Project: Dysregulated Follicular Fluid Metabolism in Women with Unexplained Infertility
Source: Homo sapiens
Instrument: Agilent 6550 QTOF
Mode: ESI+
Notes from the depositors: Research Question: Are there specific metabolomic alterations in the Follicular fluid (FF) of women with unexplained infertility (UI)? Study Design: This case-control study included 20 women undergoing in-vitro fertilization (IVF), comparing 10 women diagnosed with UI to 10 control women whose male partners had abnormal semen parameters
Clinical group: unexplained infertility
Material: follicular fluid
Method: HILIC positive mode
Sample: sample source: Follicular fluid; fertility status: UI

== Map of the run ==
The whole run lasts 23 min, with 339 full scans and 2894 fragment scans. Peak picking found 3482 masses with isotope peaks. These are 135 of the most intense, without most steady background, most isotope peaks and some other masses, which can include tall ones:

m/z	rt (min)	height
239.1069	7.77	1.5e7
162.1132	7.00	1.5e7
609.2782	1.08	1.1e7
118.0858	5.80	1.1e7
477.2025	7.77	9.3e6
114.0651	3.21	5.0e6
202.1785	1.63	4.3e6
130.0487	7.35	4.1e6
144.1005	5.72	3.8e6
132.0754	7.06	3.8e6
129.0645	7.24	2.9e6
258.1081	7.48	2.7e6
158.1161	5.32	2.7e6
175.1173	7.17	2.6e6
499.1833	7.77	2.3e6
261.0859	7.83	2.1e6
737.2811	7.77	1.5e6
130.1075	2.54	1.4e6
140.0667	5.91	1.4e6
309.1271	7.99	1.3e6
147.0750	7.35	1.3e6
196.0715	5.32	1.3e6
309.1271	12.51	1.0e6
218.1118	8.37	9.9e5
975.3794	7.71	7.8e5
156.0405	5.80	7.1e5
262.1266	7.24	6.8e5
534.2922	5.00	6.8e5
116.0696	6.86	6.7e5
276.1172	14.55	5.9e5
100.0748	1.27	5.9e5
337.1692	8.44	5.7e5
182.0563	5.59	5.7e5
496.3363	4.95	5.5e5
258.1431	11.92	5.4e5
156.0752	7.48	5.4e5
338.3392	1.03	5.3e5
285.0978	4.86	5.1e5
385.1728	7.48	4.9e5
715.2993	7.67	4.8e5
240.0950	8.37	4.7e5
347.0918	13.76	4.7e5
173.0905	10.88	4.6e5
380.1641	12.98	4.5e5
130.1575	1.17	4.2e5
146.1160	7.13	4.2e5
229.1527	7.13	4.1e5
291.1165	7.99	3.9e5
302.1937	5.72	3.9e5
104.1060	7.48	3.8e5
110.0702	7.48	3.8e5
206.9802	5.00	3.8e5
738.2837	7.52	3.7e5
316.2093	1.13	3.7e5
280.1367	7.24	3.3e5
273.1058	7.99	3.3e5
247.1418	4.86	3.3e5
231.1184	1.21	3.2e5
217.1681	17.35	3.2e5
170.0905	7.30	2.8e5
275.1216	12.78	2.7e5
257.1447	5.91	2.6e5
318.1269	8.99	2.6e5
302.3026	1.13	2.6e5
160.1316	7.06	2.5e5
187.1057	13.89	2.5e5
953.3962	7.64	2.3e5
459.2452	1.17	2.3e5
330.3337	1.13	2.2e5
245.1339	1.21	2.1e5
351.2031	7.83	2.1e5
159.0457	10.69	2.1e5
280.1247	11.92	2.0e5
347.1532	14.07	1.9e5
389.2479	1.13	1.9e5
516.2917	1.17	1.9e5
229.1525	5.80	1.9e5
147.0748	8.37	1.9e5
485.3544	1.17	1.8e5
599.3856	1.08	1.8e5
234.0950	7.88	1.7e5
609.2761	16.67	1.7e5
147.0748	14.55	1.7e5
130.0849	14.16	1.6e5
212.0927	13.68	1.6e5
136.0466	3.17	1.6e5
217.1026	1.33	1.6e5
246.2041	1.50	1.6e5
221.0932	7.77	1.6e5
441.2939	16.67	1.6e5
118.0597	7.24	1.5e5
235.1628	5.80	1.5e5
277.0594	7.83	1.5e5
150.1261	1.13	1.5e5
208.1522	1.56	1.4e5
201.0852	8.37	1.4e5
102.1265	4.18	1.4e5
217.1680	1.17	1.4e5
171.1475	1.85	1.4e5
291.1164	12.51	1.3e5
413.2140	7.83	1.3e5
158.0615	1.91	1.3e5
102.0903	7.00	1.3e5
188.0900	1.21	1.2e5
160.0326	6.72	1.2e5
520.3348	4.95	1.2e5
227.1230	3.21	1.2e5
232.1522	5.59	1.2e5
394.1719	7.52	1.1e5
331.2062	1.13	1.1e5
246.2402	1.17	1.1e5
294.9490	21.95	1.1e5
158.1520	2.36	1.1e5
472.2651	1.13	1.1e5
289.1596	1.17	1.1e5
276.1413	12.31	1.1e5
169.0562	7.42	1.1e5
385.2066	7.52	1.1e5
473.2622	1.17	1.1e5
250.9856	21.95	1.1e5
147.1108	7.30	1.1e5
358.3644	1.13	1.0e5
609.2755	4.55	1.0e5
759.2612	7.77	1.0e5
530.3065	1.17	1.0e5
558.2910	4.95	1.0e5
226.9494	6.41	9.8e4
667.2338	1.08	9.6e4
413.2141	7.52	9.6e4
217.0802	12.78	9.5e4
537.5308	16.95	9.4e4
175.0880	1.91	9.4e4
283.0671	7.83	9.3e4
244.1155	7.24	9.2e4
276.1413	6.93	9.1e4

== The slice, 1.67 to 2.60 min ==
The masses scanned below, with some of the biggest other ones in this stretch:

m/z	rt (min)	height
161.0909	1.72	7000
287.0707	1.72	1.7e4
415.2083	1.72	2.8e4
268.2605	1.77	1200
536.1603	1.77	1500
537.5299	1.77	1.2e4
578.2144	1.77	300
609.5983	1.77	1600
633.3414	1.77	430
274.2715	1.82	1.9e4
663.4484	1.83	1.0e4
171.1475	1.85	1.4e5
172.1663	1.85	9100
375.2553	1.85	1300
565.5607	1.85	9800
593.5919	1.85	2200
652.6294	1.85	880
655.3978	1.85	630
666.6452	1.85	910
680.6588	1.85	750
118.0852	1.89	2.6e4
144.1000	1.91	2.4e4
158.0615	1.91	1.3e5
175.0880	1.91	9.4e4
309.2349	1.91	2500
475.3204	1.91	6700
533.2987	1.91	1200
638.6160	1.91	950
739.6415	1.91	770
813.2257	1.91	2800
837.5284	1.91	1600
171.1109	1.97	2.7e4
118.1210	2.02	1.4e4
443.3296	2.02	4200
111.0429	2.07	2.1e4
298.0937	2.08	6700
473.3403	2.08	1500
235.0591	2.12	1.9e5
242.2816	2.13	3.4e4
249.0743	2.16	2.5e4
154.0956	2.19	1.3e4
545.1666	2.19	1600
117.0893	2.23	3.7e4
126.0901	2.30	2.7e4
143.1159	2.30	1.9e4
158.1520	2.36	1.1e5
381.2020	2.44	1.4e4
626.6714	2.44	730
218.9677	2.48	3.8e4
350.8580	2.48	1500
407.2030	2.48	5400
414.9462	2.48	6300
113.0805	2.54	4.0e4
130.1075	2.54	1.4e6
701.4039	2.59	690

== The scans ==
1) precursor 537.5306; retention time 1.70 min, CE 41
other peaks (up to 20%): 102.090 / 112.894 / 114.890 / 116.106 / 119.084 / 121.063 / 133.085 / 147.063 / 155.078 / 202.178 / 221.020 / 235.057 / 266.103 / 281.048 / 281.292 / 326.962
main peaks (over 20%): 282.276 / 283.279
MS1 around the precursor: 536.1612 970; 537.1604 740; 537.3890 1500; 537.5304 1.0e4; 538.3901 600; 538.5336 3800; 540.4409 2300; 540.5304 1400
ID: Tentative composition C34H69N2O2+.
Structure candidates for C34H68N2O2 [M+H]+, most likely first: N-[2-(hexadecanoylamino)ethyl]hexadecanamide, CCCCCCCCCCCCCCCC(=O)NCCNC(=O)CCCCCCCCCCCCCCC (0.32); not listed (0.68)
Annotated peaks: 282.276 = C18H36NO+; 281.292 = C18H37N2+; 202.178 = C11H24NO2+; 121.063 = C8H9O+; 119.084 = C9H11+; 116.106 = C6H14NO+; 102.090 = C5H12NO+

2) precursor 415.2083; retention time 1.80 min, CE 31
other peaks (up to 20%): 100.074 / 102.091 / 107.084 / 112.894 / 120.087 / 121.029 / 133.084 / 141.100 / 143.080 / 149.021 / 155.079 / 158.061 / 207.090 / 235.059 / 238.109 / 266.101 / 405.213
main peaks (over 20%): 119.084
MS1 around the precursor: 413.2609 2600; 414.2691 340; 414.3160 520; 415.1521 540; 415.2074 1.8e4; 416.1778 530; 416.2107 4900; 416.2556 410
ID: C24H31O6+; most likely C24H30O6 as [M+H]+. No structure assigned.
Structure candidates for C24H30O6 [M+H]+, most likely first: Austinoneol, C=C1C2(C)CC3=C(C)C4(C=CC(=O)OC4(C)C)CCC3(C)C1(C(=O)OC)C(=O)C2O (0.14); not listed (0.86)
Annotated peaks: 235.059 = C12H11O5+; 119.084 = C9H11+

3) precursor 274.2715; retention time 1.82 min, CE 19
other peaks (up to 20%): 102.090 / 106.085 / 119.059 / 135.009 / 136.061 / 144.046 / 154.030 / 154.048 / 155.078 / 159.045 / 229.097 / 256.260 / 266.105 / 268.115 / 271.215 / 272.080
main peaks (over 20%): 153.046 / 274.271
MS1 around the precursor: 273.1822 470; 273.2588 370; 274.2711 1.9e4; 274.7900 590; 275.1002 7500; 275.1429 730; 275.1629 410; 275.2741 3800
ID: Tentative composition C16H36NO2+.

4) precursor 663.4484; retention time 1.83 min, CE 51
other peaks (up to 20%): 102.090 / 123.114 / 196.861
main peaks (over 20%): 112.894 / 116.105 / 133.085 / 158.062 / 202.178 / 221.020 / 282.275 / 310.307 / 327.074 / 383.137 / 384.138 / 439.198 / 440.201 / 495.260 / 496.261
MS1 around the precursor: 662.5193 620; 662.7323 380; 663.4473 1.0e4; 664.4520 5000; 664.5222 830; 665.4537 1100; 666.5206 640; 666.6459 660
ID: Composition C42H64O4P+; not identified further.

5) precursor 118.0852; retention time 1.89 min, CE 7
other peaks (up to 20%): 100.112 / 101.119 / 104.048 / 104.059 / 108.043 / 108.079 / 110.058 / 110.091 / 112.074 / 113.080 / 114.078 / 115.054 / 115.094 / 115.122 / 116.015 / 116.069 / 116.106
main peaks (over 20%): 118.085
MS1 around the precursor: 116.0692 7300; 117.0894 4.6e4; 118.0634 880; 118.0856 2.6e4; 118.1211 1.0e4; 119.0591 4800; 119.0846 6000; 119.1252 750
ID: Tentative composition C5H12NO2+.

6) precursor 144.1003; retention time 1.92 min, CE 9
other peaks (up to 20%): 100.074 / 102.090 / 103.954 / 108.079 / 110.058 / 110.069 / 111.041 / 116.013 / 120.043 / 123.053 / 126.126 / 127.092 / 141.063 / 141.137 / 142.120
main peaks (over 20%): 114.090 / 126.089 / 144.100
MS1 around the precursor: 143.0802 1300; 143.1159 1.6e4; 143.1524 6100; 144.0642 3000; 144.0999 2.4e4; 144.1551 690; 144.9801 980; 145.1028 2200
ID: Tentative composition C7H14NO2+.

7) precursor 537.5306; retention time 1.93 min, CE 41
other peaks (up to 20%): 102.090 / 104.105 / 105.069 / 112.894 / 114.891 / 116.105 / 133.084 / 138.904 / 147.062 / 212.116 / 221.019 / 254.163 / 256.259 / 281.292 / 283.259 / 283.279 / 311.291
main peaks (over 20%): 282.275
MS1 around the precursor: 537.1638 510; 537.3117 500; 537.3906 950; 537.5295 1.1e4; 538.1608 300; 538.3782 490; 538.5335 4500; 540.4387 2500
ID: Tentatively N-[2-(hexadecanoylamino)ethyl]hexadecanamide, CCCCCCCCCCCCCCCC(=O)NCCNC(=O)CCCCCCCCCCCCCCC or a related isomer (C34H68N2O2, [M+H]+). A better scan would help confirm this.
Annotated peaks: 311.291 = C20H39O2+; 283.259 = C18H35O2+; 282.275 = C18H36NO+; 281.292 = C18H37N2+; 104.105 = C5H14NO+; 102.090 = C5H12NO+

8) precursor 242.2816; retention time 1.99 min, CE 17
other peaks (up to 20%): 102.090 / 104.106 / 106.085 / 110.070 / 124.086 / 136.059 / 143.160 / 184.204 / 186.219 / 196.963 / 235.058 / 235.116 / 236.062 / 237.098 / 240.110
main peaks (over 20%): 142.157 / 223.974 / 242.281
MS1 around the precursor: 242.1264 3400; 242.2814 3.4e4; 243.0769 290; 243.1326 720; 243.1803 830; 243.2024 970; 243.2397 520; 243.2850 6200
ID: Tentative composition C16H36N+.

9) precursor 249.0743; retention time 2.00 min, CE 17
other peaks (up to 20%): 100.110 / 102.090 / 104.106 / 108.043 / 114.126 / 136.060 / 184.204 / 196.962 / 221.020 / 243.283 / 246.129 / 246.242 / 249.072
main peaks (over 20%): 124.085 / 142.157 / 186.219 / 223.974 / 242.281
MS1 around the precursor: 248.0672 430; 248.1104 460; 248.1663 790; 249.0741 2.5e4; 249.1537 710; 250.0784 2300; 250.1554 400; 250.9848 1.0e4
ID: Small ions: 124.085 C6H10N3+, 104.106 C5H14NO+, 100.110 C6H14N+.

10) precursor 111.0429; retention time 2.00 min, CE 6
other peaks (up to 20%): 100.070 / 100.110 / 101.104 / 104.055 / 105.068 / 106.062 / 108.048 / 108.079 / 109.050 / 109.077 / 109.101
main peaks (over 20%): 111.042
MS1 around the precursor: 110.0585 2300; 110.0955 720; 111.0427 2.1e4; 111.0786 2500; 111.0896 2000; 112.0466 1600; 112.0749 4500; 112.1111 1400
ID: Tentative composition C6H7O2+. Possibly formed in the source.

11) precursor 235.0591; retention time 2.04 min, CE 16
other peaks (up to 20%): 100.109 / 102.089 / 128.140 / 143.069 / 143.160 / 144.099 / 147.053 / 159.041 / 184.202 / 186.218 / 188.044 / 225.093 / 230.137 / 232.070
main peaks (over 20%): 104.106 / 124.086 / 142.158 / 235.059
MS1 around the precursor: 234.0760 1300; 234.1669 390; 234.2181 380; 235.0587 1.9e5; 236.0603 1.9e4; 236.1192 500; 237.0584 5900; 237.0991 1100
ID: Not annotated.

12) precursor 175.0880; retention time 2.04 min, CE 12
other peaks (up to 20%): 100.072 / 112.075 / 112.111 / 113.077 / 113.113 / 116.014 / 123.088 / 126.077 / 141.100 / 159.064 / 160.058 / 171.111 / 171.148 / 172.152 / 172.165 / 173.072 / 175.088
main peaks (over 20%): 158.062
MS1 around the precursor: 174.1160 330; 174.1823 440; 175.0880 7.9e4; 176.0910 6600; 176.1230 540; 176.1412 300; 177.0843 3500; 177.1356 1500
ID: Neutral losses: NH3 to 158.062. Formula candidates: C7H15N2OS+, score 0.36.

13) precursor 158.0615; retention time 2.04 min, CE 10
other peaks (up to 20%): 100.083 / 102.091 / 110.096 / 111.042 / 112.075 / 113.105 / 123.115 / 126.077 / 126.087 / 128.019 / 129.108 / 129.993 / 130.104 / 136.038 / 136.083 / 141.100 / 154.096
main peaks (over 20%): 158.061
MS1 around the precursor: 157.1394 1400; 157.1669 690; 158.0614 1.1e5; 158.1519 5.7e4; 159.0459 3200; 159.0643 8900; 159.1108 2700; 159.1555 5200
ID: Small ions: 110.096 C7H12N+.

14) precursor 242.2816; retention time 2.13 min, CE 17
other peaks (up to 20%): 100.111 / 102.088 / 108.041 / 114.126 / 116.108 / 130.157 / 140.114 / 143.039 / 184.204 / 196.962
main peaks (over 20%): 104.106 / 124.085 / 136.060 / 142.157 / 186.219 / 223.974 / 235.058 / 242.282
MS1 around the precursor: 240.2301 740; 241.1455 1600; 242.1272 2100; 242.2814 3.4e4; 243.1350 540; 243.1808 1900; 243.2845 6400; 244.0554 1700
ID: Composition C16H36N+; not identified further. Much of the strong signal is not assigned to this ion.

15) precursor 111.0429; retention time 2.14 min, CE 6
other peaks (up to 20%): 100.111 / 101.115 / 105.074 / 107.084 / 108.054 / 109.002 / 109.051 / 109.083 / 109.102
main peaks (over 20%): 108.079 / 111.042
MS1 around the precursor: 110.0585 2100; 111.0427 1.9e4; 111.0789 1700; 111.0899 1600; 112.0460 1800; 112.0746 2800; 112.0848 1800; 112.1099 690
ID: Tentative composition C6H7O2+. Possibly formed in the source.

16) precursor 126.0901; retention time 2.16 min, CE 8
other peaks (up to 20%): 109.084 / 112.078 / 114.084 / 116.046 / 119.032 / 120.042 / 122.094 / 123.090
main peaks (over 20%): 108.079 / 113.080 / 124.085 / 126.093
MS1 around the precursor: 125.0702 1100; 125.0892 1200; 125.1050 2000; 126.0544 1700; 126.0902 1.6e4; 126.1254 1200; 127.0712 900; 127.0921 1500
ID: Tentative composition C7H12NO+. Possibly formed in the source. Much of the strong signal is not assigned to this ion.

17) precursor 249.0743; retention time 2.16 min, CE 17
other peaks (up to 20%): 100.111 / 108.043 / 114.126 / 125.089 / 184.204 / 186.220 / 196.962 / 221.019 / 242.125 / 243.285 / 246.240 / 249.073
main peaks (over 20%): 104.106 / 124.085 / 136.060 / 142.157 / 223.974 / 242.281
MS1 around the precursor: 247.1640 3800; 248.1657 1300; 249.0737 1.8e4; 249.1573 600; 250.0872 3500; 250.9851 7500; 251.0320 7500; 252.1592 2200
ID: Small ions: 124.085 C6H10N3+, 104.106 C5H14NO+, 100.111 C6H14N+.

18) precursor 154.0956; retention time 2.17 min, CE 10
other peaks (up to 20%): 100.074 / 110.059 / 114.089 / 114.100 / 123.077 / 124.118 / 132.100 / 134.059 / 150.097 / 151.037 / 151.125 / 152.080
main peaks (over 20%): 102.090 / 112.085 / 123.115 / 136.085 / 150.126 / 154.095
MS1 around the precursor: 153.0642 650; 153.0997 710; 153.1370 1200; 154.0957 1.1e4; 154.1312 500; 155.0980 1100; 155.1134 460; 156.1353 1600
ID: Neutral losses: H2O to 136.085, C2H2O to 112.085. Small ions: 136.085 C7H10N3+, 112.085 C5H10N3+.

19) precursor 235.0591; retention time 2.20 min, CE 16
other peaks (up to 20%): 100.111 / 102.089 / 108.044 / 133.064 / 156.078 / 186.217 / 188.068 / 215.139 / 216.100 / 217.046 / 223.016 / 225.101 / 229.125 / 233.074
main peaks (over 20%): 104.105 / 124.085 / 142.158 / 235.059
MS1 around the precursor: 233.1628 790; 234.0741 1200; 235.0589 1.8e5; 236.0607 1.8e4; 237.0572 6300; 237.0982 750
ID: Small ions: 124.085 C6H10N3+.

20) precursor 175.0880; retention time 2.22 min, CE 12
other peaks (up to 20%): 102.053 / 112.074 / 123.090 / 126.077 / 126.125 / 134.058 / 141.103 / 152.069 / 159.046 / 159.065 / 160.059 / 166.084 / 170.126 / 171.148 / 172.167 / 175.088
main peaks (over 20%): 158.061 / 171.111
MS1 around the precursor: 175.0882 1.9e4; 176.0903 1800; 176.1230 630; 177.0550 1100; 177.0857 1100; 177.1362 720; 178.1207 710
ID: Neutral losses: NH3 to 158.061. Formula candidates: C7H15N2OS+, score 0.23.

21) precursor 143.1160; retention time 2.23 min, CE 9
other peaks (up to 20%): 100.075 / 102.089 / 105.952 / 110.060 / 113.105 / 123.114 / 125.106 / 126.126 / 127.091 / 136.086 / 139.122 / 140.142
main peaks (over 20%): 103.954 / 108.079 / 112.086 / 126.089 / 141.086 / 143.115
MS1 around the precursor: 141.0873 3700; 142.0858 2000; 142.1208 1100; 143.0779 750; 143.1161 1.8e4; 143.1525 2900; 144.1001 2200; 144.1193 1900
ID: Neutral losses: NH3 to 126.089, H2O + NH3 to 108.079. Small ions: 125.106 C7H13N2+.

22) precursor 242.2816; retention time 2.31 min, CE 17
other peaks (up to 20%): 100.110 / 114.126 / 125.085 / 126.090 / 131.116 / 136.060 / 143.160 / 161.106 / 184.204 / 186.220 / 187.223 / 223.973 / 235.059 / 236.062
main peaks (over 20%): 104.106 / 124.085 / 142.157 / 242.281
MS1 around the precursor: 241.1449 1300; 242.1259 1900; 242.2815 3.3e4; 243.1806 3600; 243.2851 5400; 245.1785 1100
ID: Tentatively Tetrabutylammonium, CCCC[N+](CCCC)(CCCC)CCCC or a related isomer (C16H36N, [M]+).

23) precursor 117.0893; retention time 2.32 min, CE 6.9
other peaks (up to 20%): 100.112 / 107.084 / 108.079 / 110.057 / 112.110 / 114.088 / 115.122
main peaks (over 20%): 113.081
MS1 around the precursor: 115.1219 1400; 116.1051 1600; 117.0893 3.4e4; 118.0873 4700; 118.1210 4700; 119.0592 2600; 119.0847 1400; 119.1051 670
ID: No confident match or formula.

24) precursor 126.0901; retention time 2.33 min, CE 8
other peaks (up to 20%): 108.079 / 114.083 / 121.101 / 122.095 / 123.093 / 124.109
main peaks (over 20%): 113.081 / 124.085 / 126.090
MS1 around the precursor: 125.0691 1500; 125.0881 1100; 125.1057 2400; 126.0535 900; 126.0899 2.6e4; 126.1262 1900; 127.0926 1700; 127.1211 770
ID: Tentative composition C7H12NO+. Possibly formed in the source. Much of the strong signal is not assigned to this ion.

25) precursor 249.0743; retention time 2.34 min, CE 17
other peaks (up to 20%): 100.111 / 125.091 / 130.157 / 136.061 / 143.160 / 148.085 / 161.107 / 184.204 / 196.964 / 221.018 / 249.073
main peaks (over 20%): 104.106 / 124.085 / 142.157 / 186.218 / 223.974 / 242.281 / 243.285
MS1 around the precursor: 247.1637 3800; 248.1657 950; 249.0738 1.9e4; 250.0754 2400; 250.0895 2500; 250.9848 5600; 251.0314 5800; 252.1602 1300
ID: Small ions: 104.106 C5H14NO+, 100.111 C6H14N+.

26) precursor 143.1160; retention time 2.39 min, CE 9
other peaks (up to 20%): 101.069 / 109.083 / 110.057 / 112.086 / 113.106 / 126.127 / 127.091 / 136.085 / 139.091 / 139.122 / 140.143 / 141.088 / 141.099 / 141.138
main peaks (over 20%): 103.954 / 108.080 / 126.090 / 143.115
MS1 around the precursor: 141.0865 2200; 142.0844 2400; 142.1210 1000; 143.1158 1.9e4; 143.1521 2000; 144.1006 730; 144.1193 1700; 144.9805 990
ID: Tentative composition C7H15N2O+. Possibly formed in the source.
Annotated peaks: 143.115 = precursor; 126.090 = C7H12NO+ loss of NH3; 113.106 = C6H13N2+ loss of CH2O; 108.080 = C7H10N+ loss of H2O + NH3; 101.069 = C4H9N2O+ loss of C3H6

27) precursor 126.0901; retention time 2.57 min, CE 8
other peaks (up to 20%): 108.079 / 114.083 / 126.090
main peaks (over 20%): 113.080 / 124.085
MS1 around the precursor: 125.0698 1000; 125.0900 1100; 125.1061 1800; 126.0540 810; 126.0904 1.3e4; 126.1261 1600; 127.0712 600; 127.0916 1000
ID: Elutes with scan 26, which has this ion among its fragments, so it may be a piece formed before the scan. Going by this scan only: Tentative composition C7H12NO+. Possibly formed in the source. Much of the strong signal is not assigned to this ion.

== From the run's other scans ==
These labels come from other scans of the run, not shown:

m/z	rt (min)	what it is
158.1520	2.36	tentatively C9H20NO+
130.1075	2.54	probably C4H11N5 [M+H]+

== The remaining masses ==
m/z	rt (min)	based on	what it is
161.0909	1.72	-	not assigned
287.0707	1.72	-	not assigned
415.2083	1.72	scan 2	probably C24H30O6 [M+H]+
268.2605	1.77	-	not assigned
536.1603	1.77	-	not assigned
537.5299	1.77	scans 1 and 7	tentatively N-[2-(hexadecanoylamino)ethyl]hexadecanamide or an isomer, C34H68N2O2 [M+H]+, usually a lab contaminant
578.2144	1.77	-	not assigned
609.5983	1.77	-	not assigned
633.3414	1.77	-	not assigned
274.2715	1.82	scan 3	tentatively C16H36NO2+
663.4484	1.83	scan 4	probably C42H64O4P+
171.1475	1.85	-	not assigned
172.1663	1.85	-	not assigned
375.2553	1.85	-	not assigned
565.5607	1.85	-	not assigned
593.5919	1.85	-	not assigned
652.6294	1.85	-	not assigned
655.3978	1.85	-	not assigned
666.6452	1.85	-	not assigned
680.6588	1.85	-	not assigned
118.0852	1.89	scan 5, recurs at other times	tentatively C5H12NO2+ (perhaps background, or a peak's tail)
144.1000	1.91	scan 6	tentatively C7H14NO2+
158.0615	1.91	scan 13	not assigned
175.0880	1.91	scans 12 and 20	not assigned
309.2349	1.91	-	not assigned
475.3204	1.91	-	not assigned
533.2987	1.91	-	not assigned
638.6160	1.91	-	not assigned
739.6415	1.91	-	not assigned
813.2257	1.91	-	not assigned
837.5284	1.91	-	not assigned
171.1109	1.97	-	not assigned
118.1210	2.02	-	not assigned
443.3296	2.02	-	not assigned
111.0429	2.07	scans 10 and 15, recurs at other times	tentatively C6H7O2+ (perhaps background, or a peak's tail)
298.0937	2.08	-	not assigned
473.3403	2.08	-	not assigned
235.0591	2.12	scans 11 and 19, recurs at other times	not assigned (perhaps background, or a peak's tail)
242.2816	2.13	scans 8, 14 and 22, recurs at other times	tentatively Tetrabutylammonium or an isomer, C16H36N [M]+, usually a lab contaminant (perhaps background, or a peak's tail)
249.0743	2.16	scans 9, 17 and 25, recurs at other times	not assigned (perhaps background, or a peak's tail)
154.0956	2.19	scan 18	not assigned
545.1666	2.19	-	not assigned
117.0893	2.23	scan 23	not assigned
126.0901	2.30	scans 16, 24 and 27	tentatively C7H12NO+ (the spectrum may be mixed)
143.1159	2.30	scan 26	tentatively C7H15N2O+
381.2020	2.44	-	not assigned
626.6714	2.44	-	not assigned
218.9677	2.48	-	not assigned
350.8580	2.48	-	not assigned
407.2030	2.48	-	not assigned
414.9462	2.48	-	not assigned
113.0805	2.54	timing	probably [M+H-NH3]+ of the molecule that gives 130.1075 (C4H11N5)
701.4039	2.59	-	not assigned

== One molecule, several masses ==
- At 2.54 min, 2 masses probably come from one molecule, C4H11N5: 130.1075 [M+H]+ and 113.0805 [M+H-NH3]+.